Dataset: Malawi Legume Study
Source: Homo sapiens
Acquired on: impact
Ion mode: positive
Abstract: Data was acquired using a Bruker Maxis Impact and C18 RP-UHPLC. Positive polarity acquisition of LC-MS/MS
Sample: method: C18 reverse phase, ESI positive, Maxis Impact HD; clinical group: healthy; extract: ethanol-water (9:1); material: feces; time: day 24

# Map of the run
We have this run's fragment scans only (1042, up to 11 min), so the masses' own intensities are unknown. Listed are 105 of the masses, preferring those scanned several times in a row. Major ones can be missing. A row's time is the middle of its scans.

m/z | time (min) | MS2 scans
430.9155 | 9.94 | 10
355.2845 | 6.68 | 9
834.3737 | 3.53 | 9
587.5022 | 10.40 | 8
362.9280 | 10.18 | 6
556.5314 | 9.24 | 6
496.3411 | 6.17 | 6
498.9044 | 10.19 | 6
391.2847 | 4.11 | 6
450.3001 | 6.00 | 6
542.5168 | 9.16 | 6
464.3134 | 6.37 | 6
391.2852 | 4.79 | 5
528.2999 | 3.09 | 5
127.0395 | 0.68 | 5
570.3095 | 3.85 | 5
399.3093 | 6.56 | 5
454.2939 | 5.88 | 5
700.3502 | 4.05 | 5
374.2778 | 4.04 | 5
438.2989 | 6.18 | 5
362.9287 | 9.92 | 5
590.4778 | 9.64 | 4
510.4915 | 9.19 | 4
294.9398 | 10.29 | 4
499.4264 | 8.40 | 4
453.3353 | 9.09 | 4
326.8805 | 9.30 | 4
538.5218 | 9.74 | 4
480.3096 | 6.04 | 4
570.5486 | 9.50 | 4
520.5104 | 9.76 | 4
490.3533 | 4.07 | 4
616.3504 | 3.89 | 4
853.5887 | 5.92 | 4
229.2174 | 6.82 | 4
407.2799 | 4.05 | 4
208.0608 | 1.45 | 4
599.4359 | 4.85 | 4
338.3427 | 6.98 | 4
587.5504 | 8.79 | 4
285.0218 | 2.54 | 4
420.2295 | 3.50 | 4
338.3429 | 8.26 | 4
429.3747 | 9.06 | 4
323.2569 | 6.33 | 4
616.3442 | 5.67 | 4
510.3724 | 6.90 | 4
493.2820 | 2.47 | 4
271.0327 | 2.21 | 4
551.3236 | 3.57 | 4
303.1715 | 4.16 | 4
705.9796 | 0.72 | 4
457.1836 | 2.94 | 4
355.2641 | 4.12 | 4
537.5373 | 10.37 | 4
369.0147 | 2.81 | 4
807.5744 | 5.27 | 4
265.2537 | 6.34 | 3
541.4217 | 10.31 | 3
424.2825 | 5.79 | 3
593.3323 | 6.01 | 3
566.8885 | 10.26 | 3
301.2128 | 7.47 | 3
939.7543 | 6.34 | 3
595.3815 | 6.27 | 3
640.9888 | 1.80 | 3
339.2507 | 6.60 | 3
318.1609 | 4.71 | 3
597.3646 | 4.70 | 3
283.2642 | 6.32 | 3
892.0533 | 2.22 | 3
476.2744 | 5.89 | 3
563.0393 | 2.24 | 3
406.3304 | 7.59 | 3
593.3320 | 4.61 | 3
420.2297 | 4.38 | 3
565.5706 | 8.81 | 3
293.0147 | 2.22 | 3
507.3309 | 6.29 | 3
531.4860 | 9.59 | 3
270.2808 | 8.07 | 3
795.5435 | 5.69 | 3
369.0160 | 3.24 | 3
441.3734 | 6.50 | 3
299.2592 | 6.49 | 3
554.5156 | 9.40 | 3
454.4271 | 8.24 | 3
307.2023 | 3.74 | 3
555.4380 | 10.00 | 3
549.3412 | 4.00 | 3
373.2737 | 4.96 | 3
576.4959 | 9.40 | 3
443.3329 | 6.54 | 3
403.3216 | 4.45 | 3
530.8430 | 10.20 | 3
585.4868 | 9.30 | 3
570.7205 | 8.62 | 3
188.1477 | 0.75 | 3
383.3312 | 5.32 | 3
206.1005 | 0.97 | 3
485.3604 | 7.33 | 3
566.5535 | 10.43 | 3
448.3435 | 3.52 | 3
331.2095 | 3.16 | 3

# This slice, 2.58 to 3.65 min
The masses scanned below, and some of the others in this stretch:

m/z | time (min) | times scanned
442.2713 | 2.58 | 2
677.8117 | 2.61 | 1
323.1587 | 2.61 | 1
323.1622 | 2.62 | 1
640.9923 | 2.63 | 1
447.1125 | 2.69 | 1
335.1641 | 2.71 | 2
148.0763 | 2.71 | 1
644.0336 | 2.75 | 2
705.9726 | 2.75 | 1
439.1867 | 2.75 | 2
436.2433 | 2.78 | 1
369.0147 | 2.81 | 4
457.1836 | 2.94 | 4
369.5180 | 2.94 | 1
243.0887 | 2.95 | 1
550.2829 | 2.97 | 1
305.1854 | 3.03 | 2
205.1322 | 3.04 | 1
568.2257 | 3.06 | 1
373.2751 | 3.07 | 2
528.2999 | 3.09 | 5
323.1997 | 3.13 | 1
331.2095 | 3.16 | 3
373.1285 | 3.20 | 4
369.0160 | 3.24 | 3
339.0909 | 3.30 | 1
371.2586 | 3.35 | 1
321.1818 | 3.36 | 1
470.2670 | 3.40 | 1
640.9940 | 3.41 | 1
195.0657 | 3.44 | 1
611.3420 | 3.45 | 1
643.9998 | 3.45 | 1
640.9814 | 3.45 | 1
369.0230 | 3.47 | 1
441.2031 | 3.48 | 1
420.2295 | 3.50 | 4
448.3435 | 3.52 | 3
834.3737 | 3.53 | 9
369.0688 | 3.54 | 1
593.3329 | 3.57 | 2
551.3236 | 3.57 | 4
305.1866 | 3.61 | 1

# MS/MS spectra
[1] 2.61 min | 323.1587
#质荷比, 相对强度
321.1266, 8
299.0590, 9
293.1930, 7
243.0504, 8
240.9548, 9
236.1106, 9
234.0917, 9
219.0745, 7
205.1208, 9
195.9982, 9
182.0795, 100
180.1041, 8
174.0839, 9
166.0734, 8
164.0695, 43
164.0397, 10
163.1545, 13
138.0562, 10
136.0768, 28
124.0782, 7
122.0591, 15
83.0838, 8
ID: Ion formula probably C16H23N2O5+. This scan alone may not settle the call.

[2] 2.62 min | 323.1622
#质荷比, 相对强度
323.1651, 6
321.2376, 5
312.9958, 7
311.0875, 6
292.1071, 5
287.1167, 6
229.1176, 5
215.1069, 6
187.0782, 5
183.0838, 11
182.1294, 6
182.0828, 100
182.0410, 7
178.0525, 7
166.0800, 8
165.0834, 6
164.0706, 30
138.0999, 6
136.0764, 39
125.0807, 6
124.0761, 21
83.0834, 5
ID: Ion formula probably C16H23N2O5+. This scan alone may not settle the call.

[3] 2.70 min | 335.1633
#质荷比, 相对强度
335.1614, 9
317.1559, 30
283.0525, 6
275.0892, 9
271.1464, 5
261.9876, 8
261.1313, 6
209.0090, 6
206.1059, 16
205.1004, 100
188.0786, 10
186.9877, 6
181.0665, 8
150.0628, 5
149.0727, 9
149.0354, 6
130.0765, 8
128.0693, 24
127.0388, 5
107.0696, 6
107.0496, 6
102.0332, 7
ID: Ion formula probably C17H23N2O5+. This scan alone may not settle the call. Estimated probability 0.72.
Ranked candidates for C17H22N2O5 [M+H]+:
  0.20 O=C1COC(c2ccc(NC(=O)C3CCOCC3)cc2)C(CO)N1
  0.80 none of these
Fragment ions:
  102.0332: C7H4N+
  107.0496: C7H7O+
  107.0696: C4H11O3+
  127.0388: C6H7O3+
  149.0354: C7H5N2O2+
  205.1004: C16H13+
  271.1464: C16H19N2O2+ loss of CH2O2 + H2O
  335.1614: precursor

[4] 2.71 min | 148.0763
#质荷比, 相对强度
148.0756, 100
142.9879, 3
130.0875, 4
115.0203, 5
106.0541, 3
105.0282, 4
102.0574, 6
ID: Ion formula probably C9H10NO+. This scan alone may not settle the call.

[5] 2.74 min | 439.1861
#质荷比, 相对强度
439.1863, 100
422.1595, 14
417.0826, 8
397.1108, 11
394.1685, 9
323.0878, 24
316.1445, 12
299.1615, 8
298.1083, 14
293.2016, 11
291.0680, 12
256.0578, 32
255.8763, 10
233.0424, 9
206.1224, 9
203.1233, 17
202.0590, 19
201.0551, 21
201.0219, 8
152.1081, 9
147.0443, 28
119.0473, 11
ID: Ion formula probably C24H27N2O6+. This scan alone may not settle the call.

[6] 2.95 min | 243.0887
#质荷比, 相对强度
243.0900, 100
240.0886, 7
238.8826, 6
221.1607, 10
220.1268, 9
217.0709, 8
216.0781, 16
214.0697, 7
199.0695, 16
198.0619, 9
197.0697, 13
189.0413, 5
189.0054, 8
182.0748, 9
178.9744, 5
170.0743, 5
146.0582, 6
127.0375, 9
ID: [M+H]+ of C12H10N4O2; a weak lead is lumichrome, Cc1cc2nc3[nH]c(=O)[nH]c(=O)c3nc2cc1C or something close to it.

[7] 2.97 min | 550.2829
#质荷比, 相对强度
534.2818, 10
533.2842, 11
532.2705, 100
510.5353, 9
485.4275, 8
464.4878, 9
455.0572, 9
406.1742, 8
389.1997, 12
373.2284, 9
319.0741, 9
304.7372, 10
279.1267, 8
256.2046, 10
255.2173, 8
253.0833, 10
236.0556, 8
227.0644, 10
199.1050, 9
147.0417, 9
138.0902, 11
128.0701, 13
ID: Ion formula probably C27H45NNaO7S+. This ion alone may not settle the call. Estimated probability 0.74.
Fragment ions:
  128.0701: C6H10NO2+
  147.0417: C7H8NaO2+
  279.1267: C12H23O5S+
  532.2705: C27H43NNaO6S+ loss of H2O

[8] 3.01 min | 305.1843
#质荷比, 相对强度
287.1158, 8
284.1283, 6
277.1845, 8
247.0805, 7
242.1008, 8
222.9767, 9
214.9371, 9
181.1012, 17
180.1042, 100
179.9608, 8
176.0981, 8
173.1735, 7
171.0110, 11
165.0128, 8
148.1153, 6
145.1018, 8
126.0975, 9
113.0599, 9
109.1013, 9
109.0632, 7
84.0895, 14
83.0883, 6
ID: Ion formula probably C17H25N2O3+. This scan alone may not settle the call. Some main peaks are unassigned, so the spectrum may be mixed.

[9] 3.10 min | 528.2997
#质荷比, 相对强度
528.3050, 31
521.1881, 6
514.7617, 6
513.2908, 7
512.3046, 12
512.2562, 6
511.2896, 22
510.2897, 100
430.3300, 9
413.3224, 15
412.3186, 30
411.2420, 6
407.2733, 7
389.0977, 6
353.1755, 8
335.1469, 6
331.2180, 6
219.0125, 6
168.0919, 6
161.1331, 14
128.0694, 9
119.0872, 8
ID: Ion formula probably C27H46NO7S+. Estimated probability 0.73.
Fragment ions:
  128.0694: C6H10NO2+
  161.1331: C12H17+
  219.0125: C11H7O3S+
  335.1469: C18H23O6+
  353.1755: C19H29O4S+
  411.2420: C19H39O7S+
  430.3300: C27H44NO3+ loss of H2O4S
  510.2897: C27H44NO6S+ loss of H2O
  528.3050: precursor

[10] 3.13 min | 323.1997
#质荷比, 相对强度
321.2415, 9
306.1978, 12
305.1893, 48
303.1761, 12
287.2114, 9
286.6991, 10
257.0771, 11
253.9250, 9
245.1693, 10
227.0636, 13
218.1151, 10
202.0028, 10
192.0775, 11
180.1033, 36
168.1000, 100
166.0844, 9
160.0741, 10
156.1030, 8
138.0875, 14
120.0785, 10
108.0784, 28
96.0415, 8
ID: Ion formula probably C17H27N2O4+. This scan alone may not settle the call. Some main peaks are unassigned, so the spectrum may be mixed.

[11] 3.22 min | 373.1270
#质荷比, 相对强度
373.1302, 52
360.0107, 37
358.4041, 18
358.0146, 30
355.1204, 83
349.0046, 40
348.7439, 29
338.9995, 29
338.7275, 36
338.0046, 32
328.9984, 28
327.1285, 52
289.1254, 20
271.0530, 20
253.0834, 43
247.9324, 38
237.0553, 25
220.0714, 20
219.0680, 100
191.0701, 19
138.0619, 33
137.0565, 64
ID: Ion formula probably C20H21O7+. This scan alone may not settle the call. Some main peaks are unassigned, so the spectrum may be mixed.

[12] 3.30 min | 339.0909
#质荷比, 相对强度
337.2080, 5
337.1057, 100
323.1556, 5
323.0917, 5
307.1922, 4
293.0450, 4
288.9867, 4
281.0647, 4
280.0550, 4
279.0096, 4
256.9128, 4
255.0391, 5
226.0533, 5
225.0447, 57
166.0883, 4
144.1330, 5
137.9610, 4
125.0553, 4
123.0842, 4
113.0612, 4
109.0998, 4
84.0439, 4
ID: Reads as siloxane background ion. This scan alone may not settle the call. Estimated probability 0.93.

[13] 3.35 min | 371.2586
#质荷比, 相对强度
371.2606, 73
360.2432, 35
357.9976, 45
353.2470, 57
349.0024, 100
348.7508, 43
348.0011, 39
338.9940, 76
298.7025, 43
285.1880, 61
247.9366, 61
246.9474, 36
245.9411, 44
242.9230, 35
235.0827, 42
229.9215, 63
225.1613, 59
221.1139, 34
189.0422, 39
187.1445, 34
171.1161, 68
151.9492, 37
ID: Ion formula probably C24H35O3+. Some main peaks are unassigned, so the spectrum may be mixed.

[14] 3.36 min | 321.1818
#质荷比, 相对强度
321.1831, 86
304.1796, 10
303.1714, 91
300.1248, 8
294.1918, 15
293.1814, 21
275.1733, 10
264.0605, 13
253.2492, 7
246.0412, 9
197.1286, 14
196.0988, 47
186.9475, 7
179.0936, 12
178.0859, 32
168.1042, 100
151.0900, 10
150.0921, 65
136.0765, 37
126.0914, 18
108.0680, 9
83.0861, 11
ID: Ion formula probably C17H25N2O4+. Estimated probability 0.57.
Fragment ions:
  83.0861: C6H11+
  126.0914: C7H12NO+
  136.0765: C8H10NO+
  150.0921: C9H12NO+
  178.0859: C10H12NO2+
  197.1286: C10H17N2O2+
  275.1733: C16H23N2O2+ loss of CH2O2
  303.1714: C17H23N2O3+ loss of H2O
  321.1831: precursor

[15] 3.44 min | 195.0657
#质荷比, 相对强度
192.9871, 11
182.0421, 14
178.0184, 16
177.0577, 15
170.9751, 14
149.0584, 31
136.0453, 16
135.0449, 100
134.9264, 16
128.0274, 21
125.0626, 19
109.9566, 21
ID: Ion C10H11O4+, likely [M+H]+ of C10H10O4; structure open.

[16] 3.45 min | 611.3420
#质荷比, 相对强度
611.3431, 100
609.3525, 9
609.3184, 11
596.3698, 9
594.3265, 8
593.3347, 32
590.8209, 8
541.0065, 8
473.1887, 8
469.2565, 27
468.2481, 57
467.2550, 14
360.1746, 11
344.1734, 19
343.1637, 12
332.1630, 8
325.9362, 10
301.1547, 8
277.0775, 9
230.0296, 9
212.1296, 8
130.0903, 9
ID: Ion C33H47N4O7+, likely [M+H]+ of C33H46N4O7; structure open. This scan alone may not settle the call. Estimated probability 0.83.
Ranked candidates for C33H46N4O7 [M+H]+:
  0.06 CCC1C(C=C2NC(Cc3[nH]c(CC4NC(=O)C(C(C)O)=C4C)c(C)c3CCC(=O)O)=C(CCC(=O)O)C2C)NC(=O)C1C
  0.04 CC=C1C(O)NC(Cc2[nH]c(C=c3[nH]c(=C(O)C4NC(=O)C(C)C4CC)c(C)c3CCC(=O)O)c(CCC(=O)O)c2C)C1C
  0.90 none of these
Fragment ions:
  212.1296: C11H18NO3+
  230.0296: C8H8NO7+
  301.1547: C17H21N2O3+
  360.1746: C15H26N3O7+
  468.2481: C26H34N3O5+
  469.2565: C28H37O6+
  593.3347: C33H45N4O6+ loss of H2O
  611.3431: precursor

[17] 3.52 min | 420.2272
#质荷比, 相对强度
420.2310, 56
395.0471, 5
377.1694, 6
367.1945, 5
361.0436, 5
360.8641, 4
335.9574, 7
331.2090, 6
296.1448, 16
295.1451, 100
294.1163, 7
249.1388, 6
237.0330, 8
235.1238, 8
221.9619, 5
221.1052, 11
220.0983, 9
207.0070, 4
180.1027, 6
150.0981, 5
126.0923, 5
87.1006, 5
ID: Ion C25H30N3O3+, likely [M+H]+ of C25H29N3O3; structure open. This scan alone may not settle the call. Estimated probability 0.80.
Fragment ions:
  126.0923: C7H12NO+
  180.1027: C10H14NO2+
  220.0983: C12H14NO3+
  235.1238: C16H15N2+
  249.1388: C17H17N2+
  295.1451: C18H19N2O2+
  296.1448: C22H18N+
  420.2310: precursor

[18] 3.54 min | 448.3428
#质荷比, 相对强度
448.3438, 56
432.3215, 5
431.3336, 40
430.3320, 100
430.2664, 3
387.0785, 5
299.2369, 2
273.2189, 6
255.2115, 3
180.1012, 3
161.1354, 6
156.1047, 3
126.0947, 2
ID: The ion is C27H46NO4+. Estimated probability 0.98. Likely class: Steroids and steroid derivatives. This scan alone may not settle the call.
Fragment ions:
  430.3320: C27H44NO3+ loss of H2O
  448.3438: precursor

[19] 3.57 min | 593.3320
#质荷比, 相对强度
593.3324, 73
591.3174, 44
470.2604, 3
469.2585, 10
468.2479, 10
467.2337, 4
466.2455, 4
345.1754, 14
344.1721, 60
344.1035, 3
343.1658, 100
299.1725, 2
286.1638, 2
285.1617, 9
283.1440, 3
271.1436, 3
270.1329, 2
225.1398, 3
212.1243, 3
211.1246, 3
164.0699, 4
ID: Ion C33H45N4O6+, likely [M+H]+ of C33H44N4O6; structure open. Estimated probability 0.84.
Ranked candidates for C33H44N4O6 [M+H]+:
  0.12 CCC1=C(C)C(=O)NC1CC1=NC(=Cc2[nH]c(CC3NC(=O)C(CC)C3C)c(C)c2CCC(=O)O)C(CCC(=O)O)=C1C (in silico)
  0.04 CCC=C(C)C(Cc1[nH]c(C=C2N=C(CC3NC(=O)C(C)=C3CC)C(C)=C2CCC(=O)O)c(CCC(=O)O)c1C)NC=O
  0.84 none of these
Fragment ions:
  343.1658: C19H23N2O4+
  468.2479: C26H34N3O5+
  469.2585: C28H37O6+
  593.3324: precursor

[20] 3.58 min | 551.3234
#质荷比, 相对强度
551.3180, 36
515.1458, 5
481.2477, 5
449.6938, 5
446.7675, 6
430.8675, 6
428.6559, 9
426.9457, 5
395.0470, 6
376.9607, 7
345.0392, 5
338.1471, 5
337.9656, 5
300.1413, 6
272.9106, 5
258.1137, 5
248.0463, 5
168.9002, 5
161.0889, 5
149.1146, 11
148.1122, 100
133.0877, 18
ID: Ion formula probably C31H43N4O5+. Estimated probability 0.56.
Fragment ions:
  148.1122: C10H14N+
  258.1137: C15H16NO3+
  481.2477: C26H33N4O5+ loss of C5H10
  551.3180: precursor

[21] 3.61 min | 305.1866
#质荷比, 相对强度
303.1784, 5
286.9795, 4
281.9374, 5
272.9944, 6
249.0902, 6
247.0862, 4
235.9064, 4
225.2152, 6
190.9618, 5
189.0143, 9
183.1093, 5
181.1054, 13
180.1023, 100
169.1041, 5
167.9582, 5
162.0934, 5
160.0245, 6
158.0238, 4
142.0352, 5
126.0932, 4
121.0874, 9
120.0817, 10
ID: Ion C17H25N2O3+, likely [M+H]+ of C17H24N2O3; structure open. Estimated probability 0.80.
Fragment ions:
  120.0817: C8H10N+
  180.1023: C10H14NO2+

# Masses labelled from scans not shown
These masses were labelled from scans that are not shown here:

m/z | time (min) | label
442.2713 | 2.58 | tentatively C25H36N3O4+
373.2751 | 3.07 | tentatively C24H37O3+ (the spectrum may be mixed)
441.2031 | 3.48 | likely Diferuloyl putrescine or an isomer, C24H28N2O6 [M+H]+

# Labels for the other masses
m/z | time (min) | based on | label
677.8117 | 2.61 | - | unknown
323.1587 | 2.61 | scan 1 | tentatively C16H23N2O5+
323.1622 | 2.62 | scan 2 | tentatively C16H23N2O5+
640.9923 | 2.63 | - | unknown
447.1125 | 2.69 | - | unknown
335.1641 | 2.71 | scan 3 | tentatively C17H23N2O5+
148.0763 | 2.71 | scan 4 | tentatively C9H10NO+
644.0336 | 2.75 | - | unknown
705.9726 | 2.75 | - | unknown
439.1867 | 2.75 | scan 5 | tentatively C24H27N2O6+
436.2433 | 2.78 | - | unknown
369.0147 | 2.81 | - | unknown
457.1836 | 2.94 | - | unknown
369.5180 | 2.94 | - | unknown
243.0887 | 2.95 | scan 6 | tentatively lumichrome or an isomer, C12H10N4O2 [M+H]+
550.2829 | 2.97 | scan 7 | tentatively C27H45NNaO7S+
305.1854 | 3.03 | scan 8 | tentatively C17H25N2O3+ (the spectrum may be mixed)
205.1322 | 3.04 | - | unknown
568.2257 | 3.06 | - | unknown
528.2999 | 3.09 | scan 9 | tentatively C27H46NO7S+
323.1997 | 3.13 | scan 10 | tentatively C17H27N2O4+ (the spectrum may be mixed)
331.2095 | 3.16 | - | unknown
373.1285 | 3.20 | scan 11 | tentatively C20H21O7+ (the spectrum may be mixed)
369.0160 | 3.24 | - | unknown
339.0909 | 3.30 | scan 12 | probably a siloxane background ion
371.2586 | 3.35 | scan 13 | tentatively C24H35O3+ (the spectrum may be mixed)
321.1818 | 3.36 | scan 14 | tentatively C17H25N2O4+
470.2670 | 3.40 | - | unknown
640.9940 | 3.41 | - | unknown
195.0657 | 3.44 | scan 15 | probably C10H10O4 [M+H]+
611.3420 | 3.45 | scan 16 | probably C33H46N4O7 [M+H]+
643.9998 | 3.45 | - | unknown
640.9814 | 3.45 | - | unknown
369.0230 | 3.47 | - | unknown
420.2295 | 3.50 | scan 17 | probably C25H29N3O3 [M+H]+
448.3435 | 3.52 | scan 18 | probably C27H46NO4+
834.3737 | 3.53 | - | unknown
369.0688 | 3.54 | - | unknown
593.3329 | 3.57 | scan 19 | probably C33H44N4O6 [M+H]+
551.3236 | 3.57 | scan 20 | tentatively C31H43N4O5+
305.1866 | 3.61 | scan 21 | probably C17H24N2O3 [M+H]+